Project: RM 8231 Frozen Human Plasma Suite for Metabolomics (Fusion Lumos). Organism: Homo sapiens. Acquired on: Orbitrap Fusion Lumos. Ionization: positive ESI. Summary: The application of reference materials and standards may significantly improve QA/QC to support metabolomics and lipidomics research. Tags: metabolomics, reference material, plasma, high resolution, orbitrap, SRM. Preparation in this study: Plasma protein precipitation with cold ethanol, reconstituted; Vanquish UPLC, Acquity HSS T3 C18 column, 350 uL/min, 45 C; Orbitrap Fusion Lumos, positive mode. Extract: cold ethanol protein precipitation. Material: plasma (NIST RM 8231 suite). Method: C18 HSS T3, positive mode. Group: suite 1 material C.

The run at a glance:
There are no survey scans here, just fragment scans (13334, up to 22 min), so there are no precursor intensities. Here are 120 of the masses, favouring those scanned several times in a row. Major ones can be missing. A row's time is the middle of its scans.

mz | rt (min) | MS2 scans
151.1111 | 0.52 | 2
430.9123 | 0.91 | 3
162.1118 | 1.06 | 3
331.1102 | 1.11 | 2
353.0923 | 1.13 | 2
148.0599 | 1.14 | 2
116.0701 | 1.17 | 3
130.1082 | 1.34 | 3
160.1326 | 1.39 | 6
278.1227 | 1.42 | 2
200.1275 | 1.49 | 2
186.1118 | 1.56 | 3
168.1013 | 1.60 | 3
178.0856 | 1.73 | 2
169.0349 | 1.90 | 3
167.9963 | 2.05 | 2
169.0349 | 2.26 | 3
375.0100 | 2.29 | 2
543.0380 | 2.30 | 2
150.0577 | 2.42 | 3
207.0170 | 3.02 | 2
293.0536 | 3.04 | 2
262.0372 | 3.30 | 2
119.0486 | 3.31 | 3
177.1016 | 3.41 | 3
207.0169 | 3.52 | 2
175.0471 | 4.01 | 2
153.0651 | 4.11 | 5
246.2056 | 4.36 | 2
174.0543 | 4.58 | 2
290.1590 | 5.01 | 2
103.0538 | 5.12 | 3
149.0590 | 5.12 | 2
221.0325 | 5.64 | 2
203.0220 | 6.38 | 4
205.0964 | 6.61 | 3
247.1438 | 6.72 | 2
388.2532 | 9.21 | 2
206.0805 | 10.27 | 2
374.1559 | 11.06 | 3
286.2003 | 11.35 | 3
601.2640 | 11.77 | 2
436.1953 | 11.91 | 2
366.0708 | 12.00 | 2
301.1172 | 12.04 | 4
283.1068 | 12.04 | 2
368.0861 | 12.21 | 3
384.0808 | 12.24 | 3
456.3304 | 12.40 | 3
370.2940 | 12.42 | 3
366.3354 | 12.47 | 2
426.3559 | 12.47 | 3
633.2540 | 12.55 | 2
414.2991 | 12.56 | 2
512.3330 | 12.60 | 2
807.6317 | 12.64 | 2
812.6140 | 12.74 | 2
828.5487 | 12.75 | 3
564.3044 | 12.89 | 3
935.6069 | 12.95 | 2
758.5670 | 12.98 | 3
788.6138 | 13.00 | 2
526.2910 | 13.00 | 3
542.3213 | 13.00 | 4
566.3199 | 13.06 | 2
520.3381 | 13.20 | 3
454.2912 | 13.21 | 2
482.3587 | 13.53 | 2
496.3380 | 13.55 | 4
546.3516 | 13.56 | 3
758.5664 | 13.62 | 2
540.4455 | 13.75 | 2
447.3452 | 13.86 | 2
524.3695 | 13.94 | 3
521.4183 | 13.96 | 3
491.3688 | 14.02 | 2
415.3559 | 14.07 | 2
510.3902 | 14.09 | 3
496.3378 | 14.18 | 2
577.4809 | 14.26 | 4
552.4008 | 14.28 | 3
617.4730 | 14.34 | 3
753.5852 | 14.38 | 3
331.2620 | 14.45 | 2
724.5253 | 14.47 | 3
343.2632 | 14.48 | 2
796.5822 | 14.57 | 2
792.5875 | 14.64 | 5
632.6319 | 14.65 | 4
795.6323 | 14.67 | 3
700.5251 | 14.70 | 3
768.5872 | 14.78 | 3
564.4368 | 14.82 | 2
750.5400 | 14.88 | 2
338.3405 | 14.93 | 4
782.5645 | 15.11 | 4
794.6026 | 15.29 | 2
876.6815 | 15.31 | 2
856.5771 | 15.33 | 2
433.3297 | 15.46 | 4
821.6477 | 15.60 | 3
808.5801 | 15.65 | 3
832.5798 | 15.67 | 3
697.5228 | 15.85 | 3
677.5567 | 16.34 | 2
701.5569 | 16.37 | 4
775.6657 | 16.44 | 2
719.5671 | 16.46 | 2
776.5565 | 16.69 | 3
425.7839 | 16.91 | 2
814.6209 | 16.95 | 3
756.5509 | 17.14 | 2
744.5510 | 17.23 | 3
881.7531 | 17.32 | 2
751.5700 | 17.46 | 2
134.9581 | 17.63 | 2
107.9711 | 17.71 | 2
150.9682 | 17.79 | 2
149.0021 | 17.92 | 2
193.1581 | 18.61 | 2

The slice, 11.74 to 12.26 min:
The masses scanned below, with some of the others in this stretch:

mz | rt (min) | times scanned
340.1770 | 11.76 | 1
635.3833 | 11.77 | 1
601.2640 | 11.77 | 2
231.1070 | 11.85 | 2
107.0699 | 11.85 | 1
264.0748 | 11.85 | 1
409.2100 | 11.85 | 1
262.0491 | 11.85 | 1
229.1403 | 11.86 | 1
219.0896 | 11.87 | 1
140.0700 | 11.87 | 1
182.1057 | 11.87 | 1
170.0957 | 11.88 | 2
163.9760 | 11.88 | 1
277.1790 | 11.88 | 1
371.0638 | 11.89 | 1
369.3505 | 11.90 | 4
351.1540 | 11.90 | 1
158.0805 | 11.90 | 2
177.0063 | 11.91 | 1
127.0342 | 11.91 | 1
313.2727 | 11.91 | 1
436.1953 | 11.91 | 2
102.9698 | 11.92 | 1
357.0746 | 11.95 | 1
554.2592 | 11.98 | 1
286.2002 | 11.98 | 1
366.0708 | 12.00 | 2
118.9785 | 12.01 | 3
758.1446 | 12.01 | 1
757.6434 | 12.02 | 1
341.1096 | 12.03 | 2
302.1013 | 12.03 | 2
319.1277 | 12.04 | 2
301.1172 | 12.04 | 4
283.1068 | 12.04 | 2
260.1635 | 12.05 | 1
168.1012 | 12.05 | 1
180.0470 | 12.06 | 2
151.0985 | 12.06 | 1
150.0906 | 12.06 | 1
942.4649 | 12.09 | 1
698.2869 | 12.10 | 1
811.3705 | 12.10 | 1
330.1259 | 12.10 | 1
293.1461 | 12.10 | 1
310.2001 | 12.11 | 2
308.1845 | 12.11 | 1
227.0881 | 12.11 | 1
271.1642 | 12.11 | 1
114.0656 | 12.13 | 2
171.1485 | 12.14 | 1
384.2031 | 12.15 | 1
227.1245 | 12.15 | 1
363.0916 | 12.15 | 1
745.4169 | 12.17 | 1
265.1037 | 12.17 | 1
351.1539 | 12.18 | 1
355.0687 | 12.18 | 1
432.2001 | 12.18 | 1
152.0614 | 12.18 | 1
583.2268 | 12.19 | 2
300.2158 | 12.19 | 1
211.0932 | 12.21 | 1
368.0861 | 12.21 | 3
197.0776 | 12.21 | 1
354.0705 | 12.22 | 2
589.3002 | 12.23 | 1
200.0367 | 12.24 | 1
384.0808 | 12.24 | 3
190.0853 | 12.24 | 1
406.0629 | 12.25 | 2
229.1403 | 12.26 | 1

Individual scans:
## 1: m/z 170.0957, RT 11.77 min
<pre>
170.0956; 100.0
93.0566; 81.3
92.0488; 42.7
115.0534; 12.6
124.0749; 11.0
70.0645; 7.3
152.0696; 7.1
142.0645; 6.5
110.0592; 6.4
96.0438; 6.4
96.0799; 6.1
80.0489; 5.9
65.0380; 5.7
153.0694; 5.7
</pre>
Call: The ion is C12H12N+.
Assigned peaks:
m/z 170.0956 C12H12N+ (precursor)
m/z 153.0694 C12H9+
m/z 142.0645 C10H8N+
m/z 115.0534 C9H7+
m/z 93.0566 C6H7N+•
m/z 92.0488 C6H6N+
m/z 80.0489 C5H6N+
m/z 70.0645 C4H8N+
m/z 65.0380 C5H5+

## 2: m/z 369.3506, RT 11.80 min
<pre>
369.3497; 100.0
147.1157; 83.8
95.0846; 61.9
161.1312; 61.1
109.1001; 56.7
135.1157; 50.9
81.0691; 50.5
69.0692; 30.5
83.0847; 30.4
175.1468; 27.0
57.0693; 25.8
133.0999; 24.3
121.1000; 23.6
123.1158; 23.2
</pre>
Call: The ion is C27H45+. Class: Steroids and steroid derivatives.
Assigned peaks:
m/z 369.3497 C27H45+ (precursor)
m/z 175.1468 C13H19+
m/z 161.1312 C12H17+
m/z 147.1157 C11H15+
m/z 135.1157 C10H15+
m/z 133.0999 C10H13+
m/z 123.1158 C9H15+
m/z 121.1000 C9H13+
m/z 109.1001 C8H13+
m/z 95.0846 C7H11+
m/z 83.0847 C6H11+
m/z 81.0691 C6H9+
m/z 69.0692 C5H9+
m/z 57.0693 C4H9+

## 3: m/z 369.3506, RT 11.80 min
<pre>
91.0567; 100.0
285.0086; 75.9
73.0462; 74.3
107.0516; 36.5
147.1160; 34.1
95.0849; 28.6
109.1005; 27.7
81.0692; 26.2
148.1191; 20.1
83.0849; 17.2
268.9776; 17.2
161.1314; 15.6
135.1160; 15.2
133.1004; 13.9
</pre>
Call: The ion is C27H45+. This scan alone may not settle the call. Much of the strong signal is not assigned to this ion.

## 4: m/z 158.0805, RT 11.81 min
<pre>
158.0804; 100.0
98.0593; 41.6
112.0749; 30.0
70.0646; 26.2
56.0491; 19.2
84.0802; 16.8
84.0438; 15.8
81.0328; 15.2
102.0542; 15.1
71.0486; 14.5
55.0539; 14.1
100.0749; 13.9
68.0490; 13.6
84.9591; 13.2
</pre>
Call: The ion is C7H12NO3+.
Assigned peaks:
m/z 158.0804 C7H12NO3+ (precursor)
m/z 112.0749 C6H10NO+
m/z 102.0542 C4H8NO2+
m/z 100.0749 C5H10NO+
m/z 98.0593 C5H8NO+
m/z 84.0802 C5H10N+
m/z 84.0438 C4H6NO+
m/z 81.0328 C5H5O+
m/z 71.0486 C4H7O+
m/z 70.0646 C4H8N+
m/z 68.0490 C4H6N+
m/z 56.0491 C3H6N+
m/z 55.0539 C4H7+

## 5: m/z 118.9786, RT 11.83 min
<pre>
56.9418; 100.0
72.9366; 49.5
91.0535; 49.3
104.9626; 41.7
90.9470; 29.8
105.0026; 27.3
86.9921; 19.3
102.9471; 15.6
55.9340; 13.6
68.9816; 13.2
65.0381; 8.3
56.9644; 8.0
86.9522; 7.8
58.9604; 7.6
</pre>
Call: Probably not a sample metabolite as such: iron adduct ion, FeC2H7O2+.

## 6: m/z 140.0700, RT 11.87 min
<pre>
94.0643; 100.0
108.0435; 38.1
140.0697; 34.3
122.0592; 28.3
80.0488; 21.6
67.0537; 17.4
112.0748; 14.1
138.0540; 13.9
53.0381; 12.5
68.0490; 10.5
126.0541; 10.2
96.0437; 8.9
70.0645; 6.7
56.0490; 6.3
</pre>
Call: The ion is C7H10NO2+.
Assigned peaks:
m/z 140.0697 C7H10NO2+ (precursor)
m/z 126.0541 C6H8NO2+
m/z 122.0592 C7H8NO+
m/z 112.0748 C6H10NO+
m/z 108.0435 C6H6NO+
m/z 96.0437 C5H6NO+
m/z 94.0643 C6H8N+
m/z 80.0488 C5H6N+
m/z 70.0645 C4H8N+
m/z 68.0490 C4H6N+
m/z 67.0537 C5H7+
m/z 56.0490 C3H6N+
m/z 53.0381 C4H5+

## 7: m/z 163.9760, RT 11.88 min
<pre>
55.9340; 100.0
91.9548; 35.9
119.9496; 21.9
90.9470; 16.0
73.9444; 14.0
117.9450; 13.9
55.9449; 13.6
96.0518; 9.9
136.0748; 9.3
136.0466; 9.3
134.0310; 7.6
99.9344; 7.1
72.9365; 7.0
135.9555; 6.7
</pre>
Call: Likely inorganic or metal-containing ion.

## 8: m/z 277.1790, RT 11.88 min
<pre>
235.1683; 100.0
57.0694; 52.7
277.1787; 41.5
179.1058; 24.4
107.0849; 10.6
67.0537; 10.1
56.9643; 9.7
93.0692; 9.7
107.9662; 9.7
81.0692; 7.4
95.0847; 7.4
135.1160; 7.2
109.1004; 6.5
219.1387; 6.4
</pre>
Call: The ion is C17H25O3+.
Assigned peaks:
m/z 277.1787 C17H25O3+ (precursor)
m/z 235.1683 C15H23O2+
m/z 179.1058 C11H15O2+
m/z 135.1160 C10H15+
m/z 109.1004 C8H13+
m/z 107.0849 C8H11+
m/z 95.0847 C7H11+
m/z 93.0692 C7H9+
m/z 81.0692 C6H9+
m/z 67.0537 C5H7+
m/z 57.0694 C4H9+

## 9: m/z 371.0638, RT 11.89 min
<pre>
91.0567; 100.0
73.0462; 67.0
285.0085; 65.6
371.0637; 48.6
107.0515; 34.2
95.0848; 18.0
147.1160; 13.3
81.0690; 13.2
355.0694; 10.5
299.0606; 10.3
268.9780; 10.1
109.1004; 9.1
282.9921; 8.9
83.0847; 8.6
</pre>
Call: Likely siloxane background ion.

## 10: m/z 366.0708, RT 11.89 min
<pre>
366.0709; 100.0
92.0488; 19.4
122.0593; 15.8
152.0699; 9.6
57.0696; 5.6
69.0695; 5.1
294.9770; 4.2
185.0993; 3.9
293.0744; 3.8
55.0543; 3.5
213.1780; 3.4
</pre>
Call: The ion is C16H14F2N3O3S+. Class: Benzimidazoles.
Assigned peaks:
m/z 366.0709 C16H14F2N3O3S+ (precursor)
m/z 293.0744 C14H14FN2O2S+
m/z 122.0593 C7H8NO+
m/z 92.0488 C6H6N+
m/z 69.0695 C5H9+
m/z 57.0696 C4H9+
m/z 55.0543 C4H7+

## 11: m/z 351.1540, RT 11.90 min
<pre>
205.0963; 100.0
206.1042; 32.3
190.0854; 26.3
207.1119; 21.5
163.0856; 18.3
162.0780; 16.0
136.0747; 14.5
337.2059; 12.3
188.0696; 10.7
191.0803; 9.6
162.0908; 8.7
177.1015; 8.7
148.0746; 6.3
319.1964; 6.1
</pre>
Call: Formula C17H22N2O6 ([M+H]+), rings plus double bonds: 8. No structure assigned.
Assigned peaks:
m/z 207.1119 C11H15N2O2+
m/z 206.1042 C11H14N2O2+•
m/z 205.0963 C11H13N2O2+
m/z 191.0803 C10H11N2O2+
m/z 190.0854 C11H12NO2+
m/z 188.0696 C11H10NO2+
m/z 177.1015 C10H13N2O+
m/z 163.0856 C9H11N2O+
m/z 162.0908 C10H12NO+
m/z 162.0780 C9H10N2O+•
m/z 148.0746 C9H10NO+
m/z 136.0747 C8H10NO+

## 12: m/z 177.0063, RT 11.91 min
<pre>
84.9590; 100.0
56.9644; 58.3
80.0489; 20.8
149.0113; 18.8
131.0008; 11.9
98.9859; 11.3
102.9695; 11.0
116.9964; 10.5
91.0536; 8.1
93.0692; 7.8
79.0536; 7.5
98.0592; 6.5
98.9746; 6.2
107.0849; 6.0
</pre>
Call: Probably not a sample metabolite as such: calcium adduct ion, CaC4H9O5+.

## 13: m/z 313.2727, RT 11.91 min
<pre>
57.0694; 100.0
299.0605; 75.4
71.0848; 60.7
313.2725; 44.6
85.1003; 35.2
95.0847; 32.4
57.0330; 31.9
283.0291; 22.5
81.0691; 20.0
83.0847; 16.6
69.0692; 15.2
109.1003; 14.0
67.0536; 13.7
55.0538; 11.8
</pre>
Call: Tentatively the lipid MG 16:0 (C19H38O4, [M+H-H2O]+).
Assigned peaks:
m/z 313.2725 C19H37O3+ (precursor)
m/z 109.1003 C8H13+
m/z 95.0847 C7H11+
m/z 85.1003 C6H13+
m/z 83.0847 C6H11+
m/z 81.0691 C6H9+
m/z 71.0848 C5H11+
m/z 69.0692 C5H9+
m/z 67.0536 C5H7+
m/z 57.0694 C4H9+
m/z 57.0330 C3H5O+
m/z 55.0538 C4H7+

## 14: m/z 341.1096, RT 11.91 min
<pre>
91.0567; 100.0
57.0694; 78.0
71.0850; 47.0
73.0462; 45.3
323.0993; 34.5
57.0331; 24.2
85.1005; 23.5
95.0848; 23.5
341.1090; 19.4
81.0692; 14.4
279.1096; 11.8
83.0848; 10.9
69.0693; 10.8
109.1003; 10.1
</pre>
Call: Ion C16H18N2NaO5+, likely [M+Na]+ of C16H18N2O5; structure open. This ion alone may not settle the call.
Assigned peaks:
m/z 341.1090 C16H18N2NaO5+ (precursor)
m/z 109.1003 C8H13+
m/z 95.0848 C7H11+
m/z 85.1005 C6H13+
m/z 83.0848 C6H11+
m/z 81.0692 C6H9+
m/z 71.0850 C5H11+
m/z 69.0693 C5H9+
m/z 57.0694 C4H9+
m/z 57.0331 C3H5O+

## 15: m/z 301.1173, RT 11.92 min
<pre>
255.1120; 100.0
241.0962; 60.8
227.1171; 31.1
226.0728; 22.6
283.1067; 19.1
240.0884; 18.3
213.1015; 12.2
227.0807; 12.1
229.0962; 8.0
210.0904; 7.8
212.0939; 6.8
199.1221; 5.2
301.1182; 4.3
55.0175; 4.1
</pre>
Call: Ion C16H17N2O4+, likely [M+H]+ of C16H16N2O4; structure open.
Assigned peaks:
m/z 301.1182 C16H17N2O4+ (precursor)
m/z 283.1067 C16H15N2O3+
m/z 255.1120 C15H15N2O2+
m/z 241.0962 C14H13N2O2+
m/z 240.0884 C14H12N2O2+•
m/z 229.0962 C13H13N2O2+
m/z 227.1171 C14H15N2O+
m/z 227.0807 C13H11N2O2+
m/z 226.0728 C13H10N2O2+•
m/z 213.1015 C13H13N2O+
m/z 210.0904 C14H12NO+
m/z 199.1221 C13H15N2+
m/z 55.0175 C3H3O+

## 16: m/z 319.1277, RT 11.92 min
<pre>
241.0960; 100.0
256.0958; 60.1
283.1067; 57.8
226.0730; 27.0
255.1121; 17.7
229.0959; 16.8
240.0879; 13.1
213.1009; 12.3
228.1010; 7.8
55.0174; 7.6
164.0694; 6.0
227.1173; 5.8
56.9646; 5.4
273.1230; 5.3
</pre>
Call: Comes out with scan 14, and together they fit one molecule, C16H18N2O5, as [M+Na]+ there and [M+H]+ here. The ion is then C16H19N2O5+.
Assigned peaks:
m/z 283.1067 C16H15N2O3+
m/z 256.0958 C15H14NO3+
m/z 241.0960 C14H13N2O2+
m/z 240.0879 C14H12N2O2+•
m/z 229.0959 C13H13N2O2+
m/z 228.1010 C14H14NO2+
m/z 227.1173 C14H15N2O+
m/z 226.0730 C13H10N2O2+•
m/z 213.1009 C13H13N2O+
m/z 164.0694 C9H10NO2+
m/z 55.0174 C3H3O+
Possible structures for C16H18N2O5 [M+H]+ (probability):
C=CC1=C(C)C(O)(C=C2NC(=O)C(CCC(=O)O)=C2C)NC1=O, p=9%
C=CC1=C(C)C(=O)NC1(O)C=C1NC(=O)C(CCC(=O)O)=C1C, p=8%
C=CC1=C(C)C(=O)NC1=CC1(O)NC(=O)C(CCC(=O)O)=C1C, p=5%
other, p=78%

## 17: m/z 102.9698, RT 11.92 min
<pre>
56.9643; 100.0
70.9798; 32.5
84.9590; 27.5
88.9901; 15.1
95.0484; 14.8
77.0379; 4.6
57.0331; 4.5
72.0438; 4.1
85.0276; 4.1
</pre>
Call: Probably not a sample metabolite as such: calcium adduct ion, CaCH3O3+.

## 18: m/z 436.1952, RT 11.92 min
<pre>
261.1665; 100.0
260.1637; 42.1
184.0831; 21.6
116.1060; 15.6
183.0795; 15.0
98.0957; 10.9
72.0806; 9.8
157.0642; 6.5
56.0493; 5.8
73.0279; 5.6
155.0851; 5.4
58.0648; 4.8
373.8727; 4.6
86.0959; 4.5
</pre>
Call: The ion is C22H30NO8+.

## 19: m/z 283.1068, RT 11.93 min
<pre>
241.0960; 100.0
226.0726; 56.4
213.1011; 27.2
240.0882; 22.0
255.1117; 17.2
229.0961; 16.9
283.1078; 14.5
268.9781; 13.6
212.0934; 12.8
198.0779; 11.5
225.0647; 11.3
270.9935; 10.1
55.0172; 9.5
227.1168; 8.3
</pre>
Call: The ion is C16H15N2O3+.
Assigned peaks:
m/z 283.1078 C16H15N2O3+ (precursor)
m/z 255.1117 C15H15N2O2+
m/z 241.0960 C14H13N2O2+
m/z 240.0882 C14H12N2O2+•
m/z 229.0961 C13H13N2O2+
m/z 227.1168 C14H15N2O+
m/z 226.0726 C13H10N2O2+•
m/z 225.0647 C13H9N2O2+
m/z 213.1011 C13H13N2O+
m/z 212.0934 C13H12N2O+•
m/z 198.0779 C12H10N2O+•
m/z 55.0172 C3H3O+

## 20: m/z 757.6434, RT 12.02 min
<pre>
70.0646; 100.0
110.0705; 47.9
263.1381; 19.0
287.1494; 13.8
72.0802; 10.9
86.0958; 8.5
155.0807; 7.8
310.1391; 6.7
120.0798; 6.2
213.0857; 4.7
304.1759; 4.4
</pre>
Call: Small ions: 155.0807 C7H11N2O2+, 120.0798 C8H10N+, 110.0705 C5H8N3+, 86.0958 C5H12N+, 72.0802 C4H10N+, 70.0646 C4H8N+. No formula scored well. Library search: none.

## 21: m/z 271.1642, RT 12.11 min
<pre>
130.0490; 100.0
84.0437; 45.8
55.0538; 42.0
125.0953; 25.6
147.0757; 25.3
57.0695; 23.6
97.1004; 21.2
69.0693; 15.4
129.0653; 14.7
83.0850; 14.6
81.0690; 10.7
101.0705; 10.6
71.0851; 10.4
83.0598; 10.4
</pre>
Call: Tentatively the lipid FA 8:1 amide of glutamine (C13H22N2O4, [M+H]+).
Assigned peaks:
m/z 147.0757 C5H11N2O3+
m/z 130.0490 C5H8NO3+
m/z 129.0653 C5H9N2O2+
m/z 125.0953 C8H13O+
m/z 101.0705 C4H9N2O+
m/z 97.1004 C7H13+
m/z 84.0437 C4H6NO+
m/z 83.0850 C6H11+
m/z 83.0598 C4H7N2+
m/z 81.0690 C6H9+
m/z 71.0851 C5H11+
m/z 69.0693 C5H9+
m/z 57.0695 C4H9+
m/z 55.0538 C4H7+

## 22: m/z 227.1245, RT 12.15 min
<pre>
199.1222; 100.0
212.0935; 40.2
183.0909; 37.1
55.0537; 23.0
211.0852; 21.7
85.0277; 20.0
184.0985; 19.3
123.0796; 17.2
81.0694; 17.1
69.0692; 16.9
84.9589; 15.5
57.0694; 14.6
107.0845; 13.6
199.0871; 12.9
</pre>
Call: Small ions: 69.0692 C5H9+, 57.0694 C4H9+, 55.0537 C4H7+. No formula scored well. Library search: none.

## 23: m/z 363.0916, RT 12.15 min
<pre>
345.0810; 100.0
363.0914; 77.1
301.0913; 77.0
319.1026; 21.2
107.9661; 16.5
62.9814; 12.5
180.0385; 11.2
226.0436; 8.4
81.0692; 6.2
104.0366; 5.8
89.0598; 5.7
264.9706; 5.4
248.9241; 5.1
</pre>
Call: Precursor loses H2O to 345.0810. Small ions: 81.0692 C6H9+. Candidate ion formulas, none certain: C15H23O6S2+ 0.18; C15H15N4O7+ 0.10. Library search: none.

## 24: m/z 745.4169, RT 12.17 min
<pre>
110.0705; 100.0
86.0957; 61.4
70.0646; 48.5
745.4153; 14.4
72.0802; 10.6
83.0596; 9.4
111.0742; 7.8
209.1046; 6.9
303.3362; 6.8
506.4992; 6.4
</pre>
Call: Small ions: 110.0705 C5H8N3+, 86.0957 C5H12N+, 83.0596 C4H7N2+, 72.0802 C4H10N+, 70.0646 C4H8N+. No formula scored well. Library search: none.

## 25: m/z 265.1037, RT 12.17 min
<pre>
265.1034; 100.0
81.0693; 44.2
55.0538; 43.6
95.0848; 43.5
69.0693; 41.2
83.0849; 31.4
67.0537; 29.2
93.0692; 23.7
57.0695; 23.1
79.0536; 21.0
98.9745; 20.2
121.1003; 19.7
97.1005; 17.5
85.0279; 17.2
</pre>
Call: Best ion formula, uncertain: C12H18NaO5+.
Assigned peaks:
m/z 265.1034 C12H18NaO5+ (precursor)
m/z 121.1003 C9H13+
m/z 97.1005 C7H13+
m/z 95.0848 C7H11+
m/z 93.0692 C7H9+
m/z 85.0279 C4H5O2+
m/z 83.0849 C6H11+
m/z 81.0693 C6H9+
m/z 79.0536 C6H7+
m/z 69.0693 C5H9+
m/z 67.0537 C5H7+
m/z 57.0695 C4H9+
m/z 55.0538 C4H7+

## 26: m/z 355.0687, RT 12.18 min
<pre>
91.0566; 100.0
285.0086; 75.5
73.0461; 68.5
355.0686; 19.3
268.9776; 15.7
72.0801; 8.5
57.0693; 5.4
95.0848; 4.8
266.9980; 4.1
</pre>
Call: Likely siloxane background ion.

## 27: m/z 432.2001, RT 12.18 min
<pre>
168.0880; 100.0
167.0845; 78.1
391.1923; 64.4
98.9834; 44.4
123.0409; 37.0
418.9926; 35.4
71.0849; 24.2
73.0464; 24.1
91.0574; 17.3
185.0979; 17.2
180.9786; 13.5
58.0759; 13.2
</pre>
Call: The ion is C23H30NO7+. This scan alone may not settle the call. Much of the strong signal is not assigned to this ion.

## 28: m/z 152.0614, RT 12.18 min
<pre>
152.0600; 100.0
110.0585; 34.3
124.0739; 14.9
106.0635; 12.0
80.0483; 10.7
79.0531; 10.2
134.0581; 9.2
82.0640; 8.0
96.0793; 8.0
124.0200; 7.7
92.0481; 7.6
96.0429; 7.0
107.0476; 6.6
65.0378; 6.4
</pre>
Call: No formula scored well. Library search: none.

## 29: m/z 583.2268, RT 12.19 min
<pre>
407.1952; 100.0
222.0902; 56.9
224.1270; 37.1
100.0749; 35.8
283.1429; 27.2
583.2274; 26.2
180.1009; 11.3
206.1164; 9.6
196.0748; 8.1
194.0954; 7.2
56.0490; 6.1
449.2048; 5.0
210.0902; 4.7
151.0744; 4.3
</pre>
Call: Ion C30H35N2O10+, likely [M+H]+ of C30H34N2O10; structure open.
Assigned peaks:
m/z 583.2274 C30H35N2O10+ (precursor)
m/z 449.2048 C26H29N2O5+
m/z 283.1429 C17H19N2O2+
m/z 224.1270 C12H18NO3+
m/z 222.0902 C15H12NO+
m/z 210.0902 C14H12NO+
m/z 206.1164 C12H16NO2+
m/z 196.0748 C13H10NO+
m/z 194.0954 C14H12N+
m/z 180.1009 C10H14NO2+
m/z 151.0744 C9H11O2+
m/z 100.0749 C5H10NO+
m/z 56.0490 C3H6N+

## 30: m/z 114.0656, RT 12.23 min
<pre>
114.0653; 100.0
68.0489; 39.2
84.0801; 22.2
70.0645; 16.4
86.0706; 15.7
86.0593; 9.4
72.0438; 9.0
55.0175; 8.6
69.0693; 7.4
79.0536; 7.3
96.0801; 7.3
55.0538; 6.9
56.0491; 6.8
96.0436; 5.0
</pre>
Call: Ion C4H8N3O+, likely [M+H]+ of C4H7N3O; structure open.

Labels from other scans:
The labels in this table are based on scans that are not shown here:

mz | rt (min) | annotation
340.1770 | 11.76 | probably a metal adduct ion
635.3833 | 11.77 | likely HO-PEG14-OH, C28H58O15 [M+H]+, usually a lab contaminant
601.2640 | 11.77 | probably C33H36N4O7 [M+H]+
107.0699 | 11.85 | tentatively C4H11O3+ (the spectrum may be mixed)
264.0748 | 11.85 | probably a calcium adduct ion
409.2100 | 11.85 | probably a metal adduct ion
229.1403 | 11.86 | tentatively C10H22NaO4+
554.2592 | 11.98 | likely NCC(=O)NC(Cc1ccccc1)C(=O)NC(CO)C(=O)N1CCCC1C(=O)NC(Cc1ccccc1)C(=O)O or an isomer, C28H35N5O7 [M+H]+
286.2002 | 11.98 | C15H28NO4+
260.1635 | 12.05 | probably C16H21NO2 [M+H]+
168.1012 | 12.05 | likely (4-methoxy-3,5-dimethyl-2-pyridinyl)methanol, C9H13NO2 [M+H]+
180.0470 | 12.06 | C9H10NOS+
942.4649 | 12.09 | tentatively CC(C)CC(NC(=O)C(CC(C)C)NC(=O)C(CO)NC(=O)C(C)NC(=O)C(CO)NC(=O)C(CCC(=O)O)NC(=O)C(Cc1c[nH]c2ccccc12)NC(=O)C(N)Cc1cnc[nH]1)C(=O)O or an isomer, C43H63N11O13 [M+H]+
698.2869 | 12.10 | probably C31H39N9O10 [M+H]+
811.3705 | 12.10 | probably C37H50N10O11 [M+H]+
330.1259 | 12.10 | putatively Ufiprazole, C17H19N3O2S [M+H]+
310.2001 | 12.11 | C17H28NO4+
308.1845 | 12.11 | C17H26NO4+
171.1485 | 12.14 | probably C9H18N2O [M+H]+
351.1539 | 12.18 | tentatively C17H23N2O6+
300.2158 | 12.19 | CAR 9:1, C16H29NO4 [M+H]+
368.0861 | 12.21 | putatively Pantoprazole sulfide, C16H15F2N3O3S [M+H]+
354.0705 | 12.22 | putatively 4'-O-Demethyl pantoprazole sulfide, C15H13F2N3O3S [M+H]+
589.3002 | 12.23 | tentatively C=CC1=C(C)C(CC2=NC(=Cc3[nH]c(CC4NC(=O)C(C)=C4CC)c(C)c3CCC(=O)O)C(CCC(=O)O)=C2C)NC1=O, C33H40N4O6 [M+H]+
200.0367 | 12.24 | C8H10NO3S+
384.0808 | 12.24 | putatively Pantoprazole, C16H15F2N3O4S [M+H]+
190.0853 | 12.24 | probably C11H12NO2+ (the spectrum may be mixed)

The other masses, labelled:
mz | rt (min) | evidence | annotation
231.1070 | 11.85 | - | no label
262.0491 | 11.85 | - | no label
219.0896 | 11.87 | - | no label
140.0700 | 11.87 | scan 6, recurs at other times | C7H10NO2+ (perhaps background, or a peak's tail)
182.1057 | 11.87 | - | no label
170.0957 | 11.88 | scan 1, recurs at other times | C12H12N+ (perhaps background, or a peak's tail)
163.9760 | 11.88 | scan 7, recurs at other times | probably an inorganic or metal-containing ion (perhaps background, or a peak's tail)
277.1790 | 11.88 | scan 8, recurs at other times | C17H25O3+ (perhaps background, or a peak's tail)
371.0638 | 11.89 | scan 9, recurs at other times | probably a siloxane background ion (perhaps background, or a peak's tail)
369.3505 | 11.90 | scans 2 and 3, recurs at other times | C27H45+ (perhaps background, or a peak's tail)
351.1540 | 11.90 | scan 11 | probably C17H22N2O6 [M+H]+
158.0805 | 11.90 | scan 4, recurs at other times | C7H12NO3+ (perhaps background, or a peak's tail)
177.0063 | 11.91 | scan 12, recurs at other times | probably a calcium adduct ion (perhaps background, or a peak's tail)
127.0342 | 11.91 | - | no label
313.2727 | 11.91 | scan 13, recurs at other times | tentatively MG 16:0, C19H38O4 [M+H-H2O]+ (perhaps background, or a peak's tail)
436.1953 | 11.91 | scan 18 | probably C22H30NO8+
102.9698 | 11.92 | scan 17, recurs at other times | probably a calcium adduct ion (perhaps background, or a peak's tail)
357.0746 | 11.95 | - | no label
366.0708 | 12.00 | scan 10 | C16H14F2N3O3S+
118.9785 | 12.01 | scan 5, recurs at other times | probably an iron adduct ion (perhaps background, or a peak's tail)
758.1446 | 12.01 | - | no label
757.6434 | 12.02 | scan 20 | no label
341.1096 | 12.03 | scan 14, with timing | probably [M+Na]+ of the molecule that gives 319.1277 (C16H18N2O5)
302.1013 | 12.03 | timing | probably [M+H-NH3]+ of the molecule that gives 319.1277 (C16H18N2O5)
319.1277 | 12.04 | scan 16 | probably C16H18N2O5 [M+H]+
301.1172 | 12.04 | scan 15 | probably C16H16N2O4 [M+H]+
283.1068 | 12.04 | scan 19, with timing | probably [M+H-2H2O]+ of the molecule that gives 319.1277 (C16H18N2O5)
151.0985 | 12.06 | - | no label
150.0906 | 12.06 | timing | probably [M+H-H2O]+ of the molecule that gives 168.1012 (likely (4-methoxy-3,5-dimethyl-2-pyridinyl)methanol)
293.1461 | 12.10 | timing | probably [M+Na]+ of the molecule that gives 271.1642 (tentatively FA 8:1 amide of glutamine)
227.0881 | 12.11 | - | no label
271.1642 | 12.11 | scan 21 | tentatively FA 8:1 amide of glutamine, C13H22N2O4 [M+H]+
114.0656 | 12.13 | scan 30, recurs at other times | probably C4H7N3O [M+H]+ (perhaps background, or a peak's tail)
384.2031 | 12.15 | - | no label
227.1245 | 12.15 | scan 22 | no label
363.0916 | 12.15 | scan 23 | no label
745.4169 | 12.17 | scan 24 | no label
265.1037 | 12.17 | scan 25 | tentatively C12H18NaO5+
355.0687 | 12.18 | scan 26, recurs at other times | probably a siloxane background ion (perhaps background, or a peak's tail)
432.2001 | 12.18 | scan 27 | probably C23H30NO7+ (the spectrum may be mixed)
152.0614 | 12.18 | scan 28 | no label
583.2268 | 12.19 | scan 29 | probably C30H34N2O10 [M+H]+
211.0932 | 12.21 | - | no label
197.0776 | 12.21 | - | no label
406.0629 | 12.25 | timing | probably [M+Na]+ of the molecule that gives 384.0808 (putatively Pantoprazole)
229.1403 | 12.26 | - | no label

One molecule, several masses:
- At 12.04 min, 4 masses probably come from one molecule, C16H18N2O5: 319.1277 [M+H]+, 341.1096 [M+Na]+, 283.1068 [M+H-2H2O]+ and 302.1013 [M+H-NH3]+.
- At 12.05 min, 2 masses probably come from one molecule, likely (4-methoxy-3,5-dimethyl-2-pyridinyl)methanol (C9H13NO2): 168.1012 [M+H]+ and 150.0906 [M+H-H2O]+.
- At 12.11 min, 2 masses probably come from one molecule, tentatively FA 8:1 amide of glutamine (C13H22N2O4): 271.1642 [M+H]+ and 293.1461 [M+Na]+.
- At 12.24 min, 2 masses probably come from one molecule, putatively Pantoprazole (C16H15F2N3O4S): 384.0808 [M+H]+ and 406.0629 [M+Na]+.